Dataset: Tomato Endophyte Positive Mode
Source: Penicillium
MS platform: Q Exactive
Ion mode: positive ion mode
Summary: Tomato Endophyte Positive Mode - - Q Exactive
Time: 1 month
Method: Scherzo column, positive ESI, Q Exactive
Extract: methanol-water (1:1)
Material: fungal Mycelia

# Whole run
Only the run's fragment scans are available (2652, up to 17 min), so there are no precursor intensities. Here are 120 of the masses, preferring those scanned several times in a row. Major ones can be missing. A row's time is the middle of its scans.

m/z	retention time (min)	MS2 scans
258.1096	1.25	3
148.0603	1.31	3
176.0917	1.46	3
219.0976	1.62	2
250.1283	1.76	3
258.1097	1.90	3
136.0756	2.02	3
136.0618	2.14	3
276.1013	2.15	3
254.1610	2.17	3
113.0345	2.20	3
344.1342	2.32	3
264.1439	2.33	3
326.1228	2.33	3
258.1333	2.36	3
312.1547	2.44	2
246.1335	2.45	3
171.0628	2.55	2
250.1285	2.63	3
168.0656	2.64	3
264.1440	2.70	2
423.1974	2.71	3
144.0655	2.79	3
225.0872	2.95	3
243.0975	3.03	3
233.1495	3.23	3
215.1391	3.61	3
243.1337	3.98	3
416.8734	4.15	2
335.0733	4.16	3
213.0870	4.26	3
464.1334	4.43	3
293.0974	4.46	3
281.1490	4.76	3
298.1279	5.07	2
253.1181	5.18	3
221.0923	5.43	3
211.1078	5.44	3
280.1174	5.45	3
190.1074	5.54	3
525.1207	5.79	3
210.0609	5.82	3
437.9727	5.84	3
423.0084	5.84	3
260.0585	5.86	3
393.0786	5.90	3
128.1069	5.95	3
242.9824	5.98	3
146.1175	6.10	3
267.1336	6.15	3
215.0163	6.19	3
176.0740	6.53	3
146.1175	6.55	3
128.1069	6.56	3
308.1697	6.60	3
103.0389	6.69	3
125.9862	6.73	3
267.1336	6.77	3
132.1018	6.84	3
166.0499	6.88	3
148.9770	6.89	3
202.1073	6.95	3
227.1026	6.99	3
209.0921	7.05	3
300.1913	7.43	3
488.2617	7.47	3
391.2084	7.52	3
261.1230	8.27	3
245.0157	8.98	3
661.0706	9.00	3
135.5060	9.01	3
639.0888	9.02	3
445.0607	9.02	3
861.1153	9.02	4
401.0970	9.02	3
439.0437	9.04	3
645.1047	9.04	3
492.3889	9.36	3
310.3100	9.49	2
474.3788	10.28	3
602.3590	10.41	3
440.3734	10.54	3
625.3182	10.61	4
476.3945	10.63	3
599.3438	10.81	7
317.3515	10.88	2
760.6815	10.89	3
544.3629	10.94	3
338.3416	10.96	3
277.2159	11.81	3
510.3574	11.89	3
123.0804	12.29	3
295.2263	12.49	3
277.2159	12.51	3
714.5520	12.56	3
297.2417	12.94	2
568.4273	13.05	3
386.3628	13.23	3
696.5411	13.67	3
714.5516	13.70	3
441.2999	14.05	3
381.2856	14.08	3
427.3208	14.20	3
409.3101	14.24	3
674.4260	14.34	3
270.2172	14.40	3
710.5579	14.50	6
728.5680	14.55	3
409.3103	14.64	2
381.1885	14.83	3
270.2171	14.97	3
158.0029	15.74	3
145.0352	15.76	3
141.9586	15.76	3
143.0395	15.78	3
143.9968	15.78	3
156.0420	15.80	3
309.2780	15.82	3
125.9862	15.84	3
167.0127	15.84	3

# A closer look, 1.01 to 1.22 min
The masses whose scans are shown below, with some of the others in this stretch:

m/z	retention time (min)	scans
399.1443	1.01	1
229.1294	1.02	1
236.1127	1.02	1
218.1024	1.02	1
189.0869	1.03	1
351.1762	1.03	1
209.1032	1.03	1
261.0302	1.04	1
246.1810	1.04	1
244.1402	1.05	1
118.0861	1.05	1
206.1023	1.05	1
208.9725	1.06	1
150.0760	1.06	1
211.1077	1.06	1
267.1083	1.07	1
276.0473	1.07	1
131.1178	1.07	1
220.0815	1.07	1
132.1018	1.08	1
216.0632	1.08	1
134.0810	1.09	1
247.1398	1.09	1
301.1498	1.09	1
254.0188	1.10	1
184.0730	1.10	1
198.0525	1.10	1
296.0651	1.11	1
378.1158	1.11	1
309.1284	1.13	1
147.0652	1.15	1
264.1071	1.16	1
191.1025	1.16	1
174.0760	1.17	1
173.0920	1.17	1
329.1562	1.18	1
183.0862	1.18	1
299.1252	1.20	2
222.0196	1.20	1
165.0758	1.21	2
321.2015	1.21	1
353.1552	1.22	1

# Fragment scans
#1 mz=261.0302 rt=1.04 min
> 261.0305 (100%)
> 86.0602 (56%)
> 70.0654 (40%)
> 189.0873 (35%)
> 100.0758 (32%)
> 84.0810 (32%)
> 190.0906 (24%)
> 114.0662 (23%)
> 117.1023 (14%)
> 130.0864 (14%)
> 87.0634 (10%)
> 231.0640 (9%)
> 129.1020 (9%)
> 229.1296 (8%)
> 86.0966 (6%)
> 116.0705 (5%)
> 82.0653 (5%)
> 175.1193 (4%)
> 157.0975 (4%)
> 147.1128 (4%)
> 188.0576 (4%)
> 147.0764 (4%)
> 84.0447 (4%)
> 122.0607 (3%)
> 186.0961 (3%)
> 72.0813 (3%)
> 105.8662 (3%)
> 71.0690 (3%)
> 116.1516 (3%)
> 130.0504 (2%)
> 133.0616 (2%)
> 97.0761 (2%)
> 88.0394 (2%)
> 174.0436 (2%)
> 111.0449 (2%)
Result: [M+K]+ of C7H14N2O4S; best candidate, uncertain: Cystathionine, NC(CCSCC(N)C(=O)O)C(=O)O. Another ion of the same compound would help confirm this.
Peak assignments: 261.0305: C7H14KN2O4S+ precursor; 189.0873: C7H13N2O4+; 157.0975: C7H13N2O2+; 147.0764: C5H11N2O3+; 133.0616: C4H9N2O3+; 130.0864: C6H12NO2+; 130.0504: C5H8NO3+; 129.1020: C6H13N2O+; 122.0607: C7H8NO+; 117.1023: C5H13N2O+; 111.0449: C6H7O2+; 100.0758: C5H10NO+; 97.0761: C5H9N2+; 88.0394: C3H6NO2+; 86.0966: C5H12N+; 86.0602: C4H8NO+; 84.0810: C5H10N+; 84.0447: C4H6NO+; 82.0653: C5H8N+; 72.0813: C4H10N+; 70.0654: C4H8N+

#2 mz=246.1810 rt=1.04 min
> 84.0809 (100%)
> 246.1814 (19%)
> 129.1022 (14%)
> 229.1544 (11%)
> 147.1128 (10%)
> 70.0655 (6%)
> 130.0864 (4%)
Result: Likely formula C11H23N3O3 ([M+H]+, ion C11H24N3O3+). Class: Carboxylic acids and derivatives.
Peak assignments: 246.1814: C11H24N3O3+ precursor; 229.1544: C11H21N2O3+; 147.1128: C6H15N2O2+; 130.0864: C6H12NO2+; 129.1022: C6H13N2O+; 84.0809: C5H10N+; 70.0655: C4H8N+

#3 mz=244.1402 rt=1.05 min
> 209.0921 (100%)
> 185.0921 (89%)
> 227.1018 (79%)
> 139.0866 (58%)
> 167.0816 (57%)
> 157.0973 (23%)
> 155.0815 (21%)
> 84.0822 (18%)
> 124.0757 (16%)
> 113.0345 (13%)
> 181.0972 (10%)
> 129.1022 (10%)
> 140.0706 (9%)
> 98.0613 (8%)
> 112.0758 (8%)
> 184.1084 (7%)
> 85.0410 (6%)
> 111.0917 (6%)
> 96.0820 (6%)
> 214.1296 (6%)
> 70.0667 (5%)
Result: Tentative composition C9H18N5O3+. Another ion of the same compound would help confirm this.
Peak assignments: 214.1296: C8H16N5O2+; 185.0921: C8H13N2O3+; 184.1084: C8H14N3O2+; 167.0816: C8H11N2O2+; 157.0973: C7H13N2O2+; 155.0815: C7H11N2O2+; 140.0706: C7H10NO2+; 139.0866: C7H11N2O+; 129.1022: C6H13N2O+; 124.0757: C7H10NO+; 113.0345: C4H5N2O2+; 112.0758: C6H10NO+; 111.0917: C6H11N2+

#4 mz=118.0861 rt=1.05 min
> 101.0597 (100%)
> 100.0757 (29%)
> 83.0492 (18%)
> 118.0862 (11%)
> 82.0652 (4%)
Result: The ion is C5H12NO2+.
Peak assignments: 118.0862: C5H12NO2+ precursor; 101.0597: C5H9O2+; 100.0757: C5H10NO+; 83.0492: C5H7O+; 82.0652: C5H8N+

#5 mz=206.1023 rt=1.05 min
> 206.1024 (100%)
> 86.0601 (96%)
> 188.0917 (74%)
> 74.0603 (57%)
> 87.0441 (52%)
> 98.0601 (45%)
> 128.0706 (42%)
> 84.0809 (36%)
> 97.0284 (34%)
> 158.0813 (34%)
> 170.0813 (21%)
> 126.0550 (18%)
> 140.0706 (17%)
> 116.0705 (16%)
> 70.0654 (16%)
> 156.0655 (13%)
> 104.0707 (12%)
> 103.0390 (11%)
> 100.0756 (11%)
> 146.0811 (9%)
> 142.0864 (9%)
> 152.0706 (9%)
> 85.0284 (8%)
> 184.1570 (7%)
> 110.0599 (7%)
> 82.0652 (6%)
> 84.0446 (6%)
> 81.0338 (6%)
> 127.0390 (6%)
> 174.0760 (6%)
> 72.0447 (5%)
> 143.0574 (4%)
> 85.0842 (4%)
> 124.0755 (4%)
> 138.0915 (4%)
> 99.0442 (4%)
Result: The ion is C8H16NO5+.
Peak assignments: 206.1024: C8H16NO5+ precursor; 188.0917: C8H14NO4+; 174.0760: C7H12NO4+; 170.0813: C8H12NO3+; 158.0813: C7H12NO3+; 156.0655: C7H10NO3+; 152.0706: C8H10NO2+; 146.0811: C6H12NO3+; 142.0864: C7H12NO2+; 140.0706: C7H10NO2+; 128.0706: C6H10NO2+; 127.0390: C6H7O3+; 126.0550: C6H8NO2+; 124.0755: C7H10NO+; 116.0705: C5H10NO2+; 110.0599: C6H8NO+; 104.0707: C4H10NO2+; 103.0390: C4H7O3+; 100.0756: C5H10NO+; 99.0442: C5H7O2+; 98.0601: C5H8NO+; 97.0284: C5H5O2+; 87.0441: C4H7O2+; 86.0601: C4H8NO+; 85.0284: C4H5O2+; 84.0809: C5H10N+; 84.0446: C4H6NO+; 82.0652: C5H8N+; 81.0338: C5H5O+; 74.0603: C3H8NO+; 72.0447: C3H6NO+; 70.0654: C4H8N+

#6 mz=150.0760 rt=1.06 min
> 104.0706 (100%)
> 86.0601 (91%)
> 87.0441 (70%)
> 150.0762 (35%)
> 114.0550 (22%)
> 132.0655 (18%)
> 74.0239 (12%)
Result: [M+H]+ of C5H11NO4; best candidate, uncertain: NC(CC(O)CO)C(=O)O. Class: Carboxylic acids and derivatives.
Structure candidates for C5H11NO4 [M+H]+, most likely first: NC(CC(O)CO)C(=O)O (0.65); 2-amino-4,4-dihydroxy-3-methylbutanoic acid, CC(C(O)O)C(N)C(=O)O (0.06); other (0.29)
Peak assignments: 150.0762: C5H12NO4+ precursor; 132.0655: C5H10NO3+; 114.0550: C5H8NO2+; 104.0706: C4H10NO2+; 87.0441: C4H7O2+; 86.0601: C4H8NO+; 74.0239: C2H4NO2+

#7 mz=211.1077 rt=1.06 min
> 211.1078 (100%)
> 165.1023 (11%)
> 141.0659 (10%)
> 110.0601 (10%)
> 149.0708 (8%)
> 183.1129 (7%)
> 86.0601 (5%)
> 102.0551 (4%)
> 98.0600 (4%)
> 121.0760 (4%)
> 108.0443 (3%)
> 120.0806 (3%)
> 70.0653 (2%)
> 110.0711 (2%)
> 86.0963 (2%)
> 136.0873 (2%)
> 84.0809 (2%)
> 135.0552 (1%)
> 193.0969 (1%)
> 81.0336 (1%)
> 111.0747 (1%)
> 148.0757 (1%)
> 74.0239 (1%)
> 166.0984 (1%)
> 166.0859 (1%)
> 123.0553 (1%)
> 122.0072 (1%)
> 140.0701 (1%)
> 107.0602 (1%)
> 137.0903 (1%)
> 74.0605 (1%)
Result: The ion is C10H15N2O3+.
Peak assignments: 211.1078: C10H15N2O3+ precursor; 193.0969: C10H13N2O2+; 183.1129: C9H15N2O2+; 166.0859: C9H12NO2+; 165.1023: C9H13N2O+; 149.0708: C8H9N2O+; 148.0757: C9H10NO+; 141.0659: C6H9N2O2+; 140.0701: C7H10NO2+; 135.0552: C7H7N2O+; 123.0553: C6H7N2O+; 121.0760: C7H9N2+; 120.0806: C8H10N+; 110.0601: C6H8NO+; 108.0443: C6H6NO+; 107.0602: C6H7N2+; 102.0551: C4H8NO2+; 98.0600: C5H8NO+; 86.0963: C5H12N+; 86.0601: C4H8NO+; 84.0809: C5H10N+; 81.0336: C5H5O+; 74.0605: C3H8NO+; 74.0239: C2H4NO2+; 70.0653: C4H8N+

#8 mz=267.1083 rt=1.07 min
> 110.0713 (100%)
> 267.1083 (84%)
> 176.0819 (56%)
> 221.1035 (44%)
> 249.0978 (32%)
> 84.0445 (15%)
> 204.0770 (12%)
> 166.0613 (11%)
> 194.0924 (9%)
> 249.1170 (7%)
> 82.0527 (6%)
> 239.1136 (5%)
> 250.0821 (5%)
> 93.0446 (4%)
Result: [M+H]+ of C11H14N4O4; a weak lead is O=C1CCC(C(=O)NC(Cc2cnc[nH]2)C(=O)O)N1 or something close to it. Class: Carboxylic acids and derivatives.
Peak assignments: 267.1083: C11H15N4O4+ precursor; 250.0821: C11H12N3O4+; 249.0978: C11H13N4O3+; 239.1136: C10H15N4O3+; 221.1035: C10H13N4O2+; 204.0770: C10H10N3O2+; 194.0924: C9H12N3O2+; 176.0819: C9H10N3O+; 166.0613: C7H8N3O2+; 110.0713: C5H8N3+; 93.0446: C5H5N2+; 84.0445: C4H6NO+

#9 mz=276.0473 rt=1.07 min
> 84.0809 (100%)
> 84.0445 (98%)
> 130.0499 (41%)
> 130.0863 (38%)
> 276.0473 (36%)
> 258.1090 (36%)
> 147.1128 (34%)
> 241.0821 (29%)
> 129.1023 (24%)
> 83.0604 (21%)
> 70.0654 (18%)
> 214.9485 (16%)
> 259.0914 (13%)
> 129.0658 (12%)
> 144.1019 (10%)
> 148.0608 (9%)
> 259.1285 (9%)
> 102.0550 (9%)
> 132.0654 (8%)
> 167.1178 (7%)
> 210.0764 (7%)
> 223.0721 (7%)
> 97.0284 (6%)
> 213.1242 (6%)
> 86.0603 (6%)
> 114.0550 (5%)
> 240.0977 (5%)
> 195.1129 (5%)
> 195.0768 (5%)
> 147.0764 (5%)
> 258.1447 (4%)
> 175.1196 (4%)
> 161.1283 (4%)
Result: Fragments with one fitting formula: 148.0608 C5H10NO4+, 132.0654 C5H10NO3+, 130.0499 C5H8NO3+, 129.0658 C5H9N2O2+, 114.0550 C5H8NO2+, 102.0550 C4H8NO2+, 97.0284 C5H5O2+, 86.0603 C4H8NO+, 84.0445 C4H6NO+, 83.0604 C4H7N2+, 70.0654 C4H8N+. Candidate ion formulas, none certain: C6H15NO9P+, score 0.14; C9H14N3O3S2+, score 0.12. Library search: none.

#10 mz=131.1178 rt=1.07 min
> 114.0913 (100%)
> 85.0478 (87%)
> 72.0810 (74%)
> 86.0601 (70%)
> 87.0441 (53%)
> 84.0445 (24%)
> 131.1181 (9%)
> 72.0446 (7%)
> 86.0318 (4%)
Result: [M+H]+ of C6H14N2O; best candidate, uncertain: N-acetylputrescine, CC(=O)NCCCCN.
Structure candidates for C6H14N2O [M+H]+, most likely first: N-acetylputrescine, CC(=O)NCCCCN (0.50); other (0.50)
Peak assignments: 131.1181: C6H15N2O+ precursor; 114.0913: C6H12NO+; 86.0601: C4H8NO+; 72.0810: C4H10N+; 72.0446: C3H6NO+

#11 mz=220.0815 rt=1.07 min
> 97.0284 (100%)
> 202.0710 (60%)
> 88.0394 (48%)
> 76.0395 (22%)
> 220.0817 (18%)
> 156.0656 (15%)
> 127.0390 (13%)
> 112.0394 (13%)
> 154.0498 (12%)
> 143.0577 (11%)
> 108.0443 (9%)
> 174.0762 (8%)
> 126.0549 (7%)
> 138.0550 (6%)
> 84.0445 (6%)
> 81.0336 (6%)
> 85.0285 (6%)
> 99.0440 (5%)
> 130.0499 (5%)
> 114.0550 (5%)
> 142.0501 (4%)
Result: The ion is C8H14NO6+.
Peak assignments: 220.0817: C8H14NO6+ precursor; 202.0710: C8H12NO5+; 174.0762: C7H12NO4+; 156.0656: C7H10NO3+; 154.0498: C7H8NO3+; 142.0501: C6H8NO3+; 138.0550: C7H8NO2+; 130.0499: C5H8NO3+; 127.0390: C6H7O3+; 126.0549: C6H8NO2+; 114.0550: C5H8NO2+; 112.0394: C5H6NO2+; 108.0443: C6H6NO+; 99.0440: C5H7O2+; 97.0284: C5H5O2+; 88.0394: C3H6NO2+; 85.0285: C4H5O2+; 84.0445: C4H6NO+; 81.0336: C5H5O+; 76.0395: C2H6NO2+

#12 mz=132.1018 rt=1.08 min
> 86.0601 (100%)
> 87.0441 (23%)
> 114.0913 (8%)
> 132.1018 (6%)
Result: Likely formula C6H13NO2 ([M+H]+, ion C6H14NO2+).
Structure candidates for C6H13NO2 [M+H]+, most likely first: 4-(ethylamino)butanoic acid, CCNCCCC(=O)O (0.06); 2-(ethylamino)-2-methylpropanoic acid, CCNC(C)(C)C(=O)O (0.04); other (0.90)
Peak assignments: 132.1018: C6H14NO2+ precursor; 114.0913: C6H12NO+; 87.0441: C4H7O2+; 86.0601: C4H8NO+

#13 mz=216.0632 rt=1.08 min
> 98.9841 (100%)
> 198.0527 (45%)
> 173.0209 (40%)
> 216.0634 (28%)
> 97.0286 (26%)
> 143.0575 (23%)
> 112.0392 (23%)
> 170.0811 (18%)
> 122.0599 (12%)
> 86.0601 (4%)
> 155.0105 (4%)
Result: [M+H]+ of C5H14NO6P, probably glycerol-3-phosphoethanolamine, NCCOP(=O)(O)OCC(O)CO. Class: Glycerophospholipids.
Structure candidates for C5H14NO6P [M+H]+, most likely first: glycerol-3-phosphoethanolamine, NCCOP(=O)(O)OCC(O)CO (0.88); other (0.12)
Peak assignments: 216.0634: C5H15NO6P+ precursor; 198.0527: C5H13NO5P+; 173.0209: C3H10O6P+; 155.0105: C3H8O5P+; 112.0392: C5H6NO2+; 98.9841: H4O4P+; 97.0286: C5H5O2+; 86.0601: C4H8NO+

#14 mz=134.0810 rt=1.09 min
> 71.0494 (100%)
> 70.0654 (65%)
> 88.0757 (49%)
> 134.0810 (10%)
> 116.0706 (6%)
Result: [M+H]+ of C5H11NO3, probably NC(CCCO)C(=O)O.
Structure candidates for C5H11NO3 [M+H]+, most likely first: NC(CCCO)C(=O)O (0.74); other (0.26)
Peak assignments: 134.0810: C5H12NO3+ precursor; 116.0706: C5H10NO2+; 88.0757: C4H10NO+; 71.0494: C4H7O+; 70.0654: C4H8N+

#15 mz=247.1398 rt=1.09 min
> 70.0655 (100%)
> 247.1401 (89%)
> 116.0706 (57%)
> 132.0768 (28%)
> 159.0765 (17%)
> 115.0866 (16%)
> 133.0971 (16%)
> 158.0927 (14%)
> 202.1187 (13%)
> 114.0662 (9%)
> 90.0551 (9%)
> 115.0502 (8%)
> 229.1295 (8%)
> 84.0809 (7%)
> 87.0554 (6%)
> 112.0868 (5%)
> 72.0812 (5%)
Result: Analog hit: Targinine | CN=C(N)NCCCC(N)C(=O)O | [M+H]+ | delta +58.0055 | +C2H2O2. 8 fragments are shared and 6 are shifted. Formula C9H18N4O4, [M+H]+. Treat the relationship as a lead only.
Peak assignments: 247.1401: C9H19N4O4+ precursor; 229.1295: C9H17N4O3+; 202.1187: C8H16N3O3+; 158.0927: C6H12N3O2+; 133.0971: C5H13N2O2+; 132.0768: C4H10N3O2+; 116.0706: C5H10NO2+; 115.0866: C5H11N2O+; 115.0502: C4H7N2O2+; 112.0868: C5H10N3+; 72.0812: C4H10N+; 70.0655: C4H8N+

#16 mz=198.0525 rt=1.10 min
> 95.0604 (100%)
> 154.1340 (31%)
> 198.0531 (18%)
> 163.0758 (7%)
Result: The ion is C5H13NO5P+. Another ion of the same compound would help confirm this. Some main peaks are unassigned, so the spectrum may be mixed.

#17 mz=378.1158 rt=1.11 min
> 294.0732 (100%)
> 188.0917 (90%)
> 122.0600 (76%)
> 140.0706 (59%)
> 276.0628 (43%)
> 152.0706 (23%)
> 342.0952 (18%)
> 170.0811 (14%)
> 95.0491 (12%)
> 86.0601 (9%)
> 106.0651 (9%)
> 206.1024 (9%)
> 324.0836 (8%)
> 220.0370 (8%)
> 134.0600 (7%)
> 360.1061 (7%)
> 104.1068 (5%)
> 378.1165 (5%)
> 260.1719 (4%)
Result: Tentative composition C11H25NO11P+.
Structure candidates for C11H24NO11P [M+H]+, most likely first: O=P(O)(OCCNC1C(O)OC(CO)C(O)C1O)OCC(O)CO (in silico) (0.15); other (0.85)
Peak assignments: 378.1165: C11H25NO11P+ precursor; 360.1061: C11H23NO10P+; 342.0952: C11H21NO9P+; 324.0836: C11H19NO8P+; 294.0732: C10H17NO7P+; 276.0628: C10H15NO6P+; 206.1024: C8H16NO5+; 188.0917: C8H14NO4+; 170.0811: C8H12NO3+; 152.0706: C8H10NO2+; 140.0706: C7H10NO2+; 134.0600: C8H8NO+; 122.0600: C7H8NO+; 106.0651: C7H8N+; 104.1068: C5H14NO+; 95.0491: C6H7O+; 86.0601: C4H8NO+

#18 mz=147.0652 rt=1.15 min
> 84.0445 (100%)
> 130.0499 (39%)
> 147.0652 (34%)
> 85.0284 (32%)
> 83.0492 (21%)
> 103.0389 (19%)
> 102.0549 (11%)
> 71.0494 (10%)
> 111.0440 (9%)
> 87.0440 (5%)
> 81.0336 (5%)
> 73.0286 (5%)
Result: The ion is C6H11O4+. Some main peaks are unassigned, so the spectrum may be mixed.

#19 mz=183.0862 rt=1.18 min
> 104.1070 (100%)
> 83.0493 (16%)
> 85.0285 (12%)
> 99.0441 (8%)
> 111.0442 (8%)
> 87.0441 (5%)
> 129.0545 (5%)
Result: [M+H]+ of C6H14O6; probably Mannitol, OCC(O)C(O)C(O)C(O)CO or a near isomer. Some main peaks are unassigned, so the spectrum may be mixed.

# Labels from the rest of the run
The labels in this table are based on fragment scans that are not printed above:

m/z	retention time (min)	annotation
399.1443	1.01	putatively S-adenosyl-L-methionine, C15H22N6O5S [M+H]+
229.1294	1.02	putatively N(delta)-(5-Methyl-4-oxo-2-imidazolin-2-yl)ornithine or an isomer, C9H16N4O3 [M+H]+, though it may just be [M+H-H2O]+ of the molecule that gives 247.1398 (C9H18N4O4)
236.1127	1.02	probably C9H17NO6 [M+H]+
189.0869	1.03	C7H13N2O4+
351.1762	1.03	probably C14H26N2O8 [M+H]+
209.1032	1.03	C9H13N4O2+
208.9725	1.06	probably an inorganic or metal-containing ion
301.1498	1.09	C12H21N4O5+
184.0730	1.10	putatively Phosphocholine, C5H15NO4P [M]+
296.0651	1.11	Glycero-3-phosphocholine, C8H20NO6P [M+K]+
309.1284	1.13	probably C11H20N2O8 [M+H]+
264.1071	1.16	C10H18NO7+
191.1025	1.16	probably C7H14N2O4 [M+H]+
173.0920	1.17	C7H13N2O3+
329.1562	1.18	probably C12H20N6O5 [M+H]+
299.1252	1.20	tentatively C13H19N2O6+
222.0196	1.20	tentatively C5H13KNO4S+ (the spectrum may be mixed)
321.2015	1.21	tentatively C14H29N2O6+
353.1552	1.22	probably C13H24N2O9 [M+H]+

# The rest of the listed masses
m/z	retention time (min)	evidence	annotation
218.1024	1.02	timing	probably [M+H-H2O]+ of the molecule that gives 236.1127 (C9H17NO6)
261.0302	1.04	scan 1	tentatively Cystathionine, C7H14N2O4S [M+K]+
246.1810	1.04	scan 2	probably C11H23N3O3 [M+H]+
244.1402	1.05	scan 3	tentatively C9H18N5O3+
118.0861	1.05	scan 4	C5H12NO2+
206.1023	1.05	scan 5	C8H16NO5+
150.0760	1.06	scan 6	tentatively NC(CC(O)CO)C(=O)O, C5H11NO4 [M+H]+
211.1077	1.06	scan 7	C10H15N2O3+
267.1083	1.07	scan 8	tentatively O=C1CCC(C(=O)NC(Cc2cnc[nH]2)C(=O)O)N1 or an isomer, C11H14N4O4 [M+H]+
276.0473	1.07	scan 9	unknown
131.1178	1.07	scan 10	tentatively N-acetylputrescine, C6H14N2O [M+H]+
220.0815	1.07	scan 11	C8H14NO6+
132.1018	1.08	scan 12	probably C6H13NO2 [M+H]+
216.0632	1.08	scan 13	likely glycerol-3-phosphoethanolamine, C5H14NO6P [M+H]+
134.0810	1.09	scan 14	likely NC(CCCO)C(=O)O, C5H11NO3 [M+H]+
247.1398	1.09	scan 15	probably C9H18N4O4 [M+H]+
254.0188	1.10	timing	probably [M+K]+ of the molecule that gives 216.0632 (likely glycerol-3-phosphoethanolamine)
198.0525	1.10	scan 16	probably C5H13NO5P+ (the spectrum may be mixed)
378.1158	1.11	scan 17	tentatively C11H25NO11P+
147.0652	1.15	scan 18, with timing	probably [M+H-2H2O]+ of the molecule that gives 183.0862 (likely Mannitol or an isomer)
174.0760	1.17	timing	probably [M+H-NH3]+ of the molecule that gives 191.1025 (C7H14N2O4)
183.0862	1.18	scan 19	likely Mannitol or an isomer, C6H14O6 [M+H]+ (the spectrum may be mixed)
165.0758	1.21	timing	probably [M+H-H2O]+ of the molecule that gives 183.0862 (likely Mannitol or an isomer)

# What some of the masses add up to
- At 1.02 min, 2 masses probably come from one molecule, C9H17NO6: 236.1127 [M+H]+ and 218.1024 [M+H-H2O]+.
- At 1.08 min, 2 masses probably come from one molecule, likely glycerol-3-phosphoethanolamine (C5H14NO6P): 216.0632 [M+H]+ and 254.0188 [M+K]+.
- At 1.16 min, 2 masses probably come from one molecule, C7H14N2O4: 191.1025 [M+H]+ and 174.0760 [M+H-NH3]+.
- At 1.18 min, 3 masses probably come from one molecule, likely Mannitol or an isomer (C6H14O6): 183.0862 [M+H]+, 165.0758 [M+H-H2O]+ and 147.0652 [M+H-2H2O]+.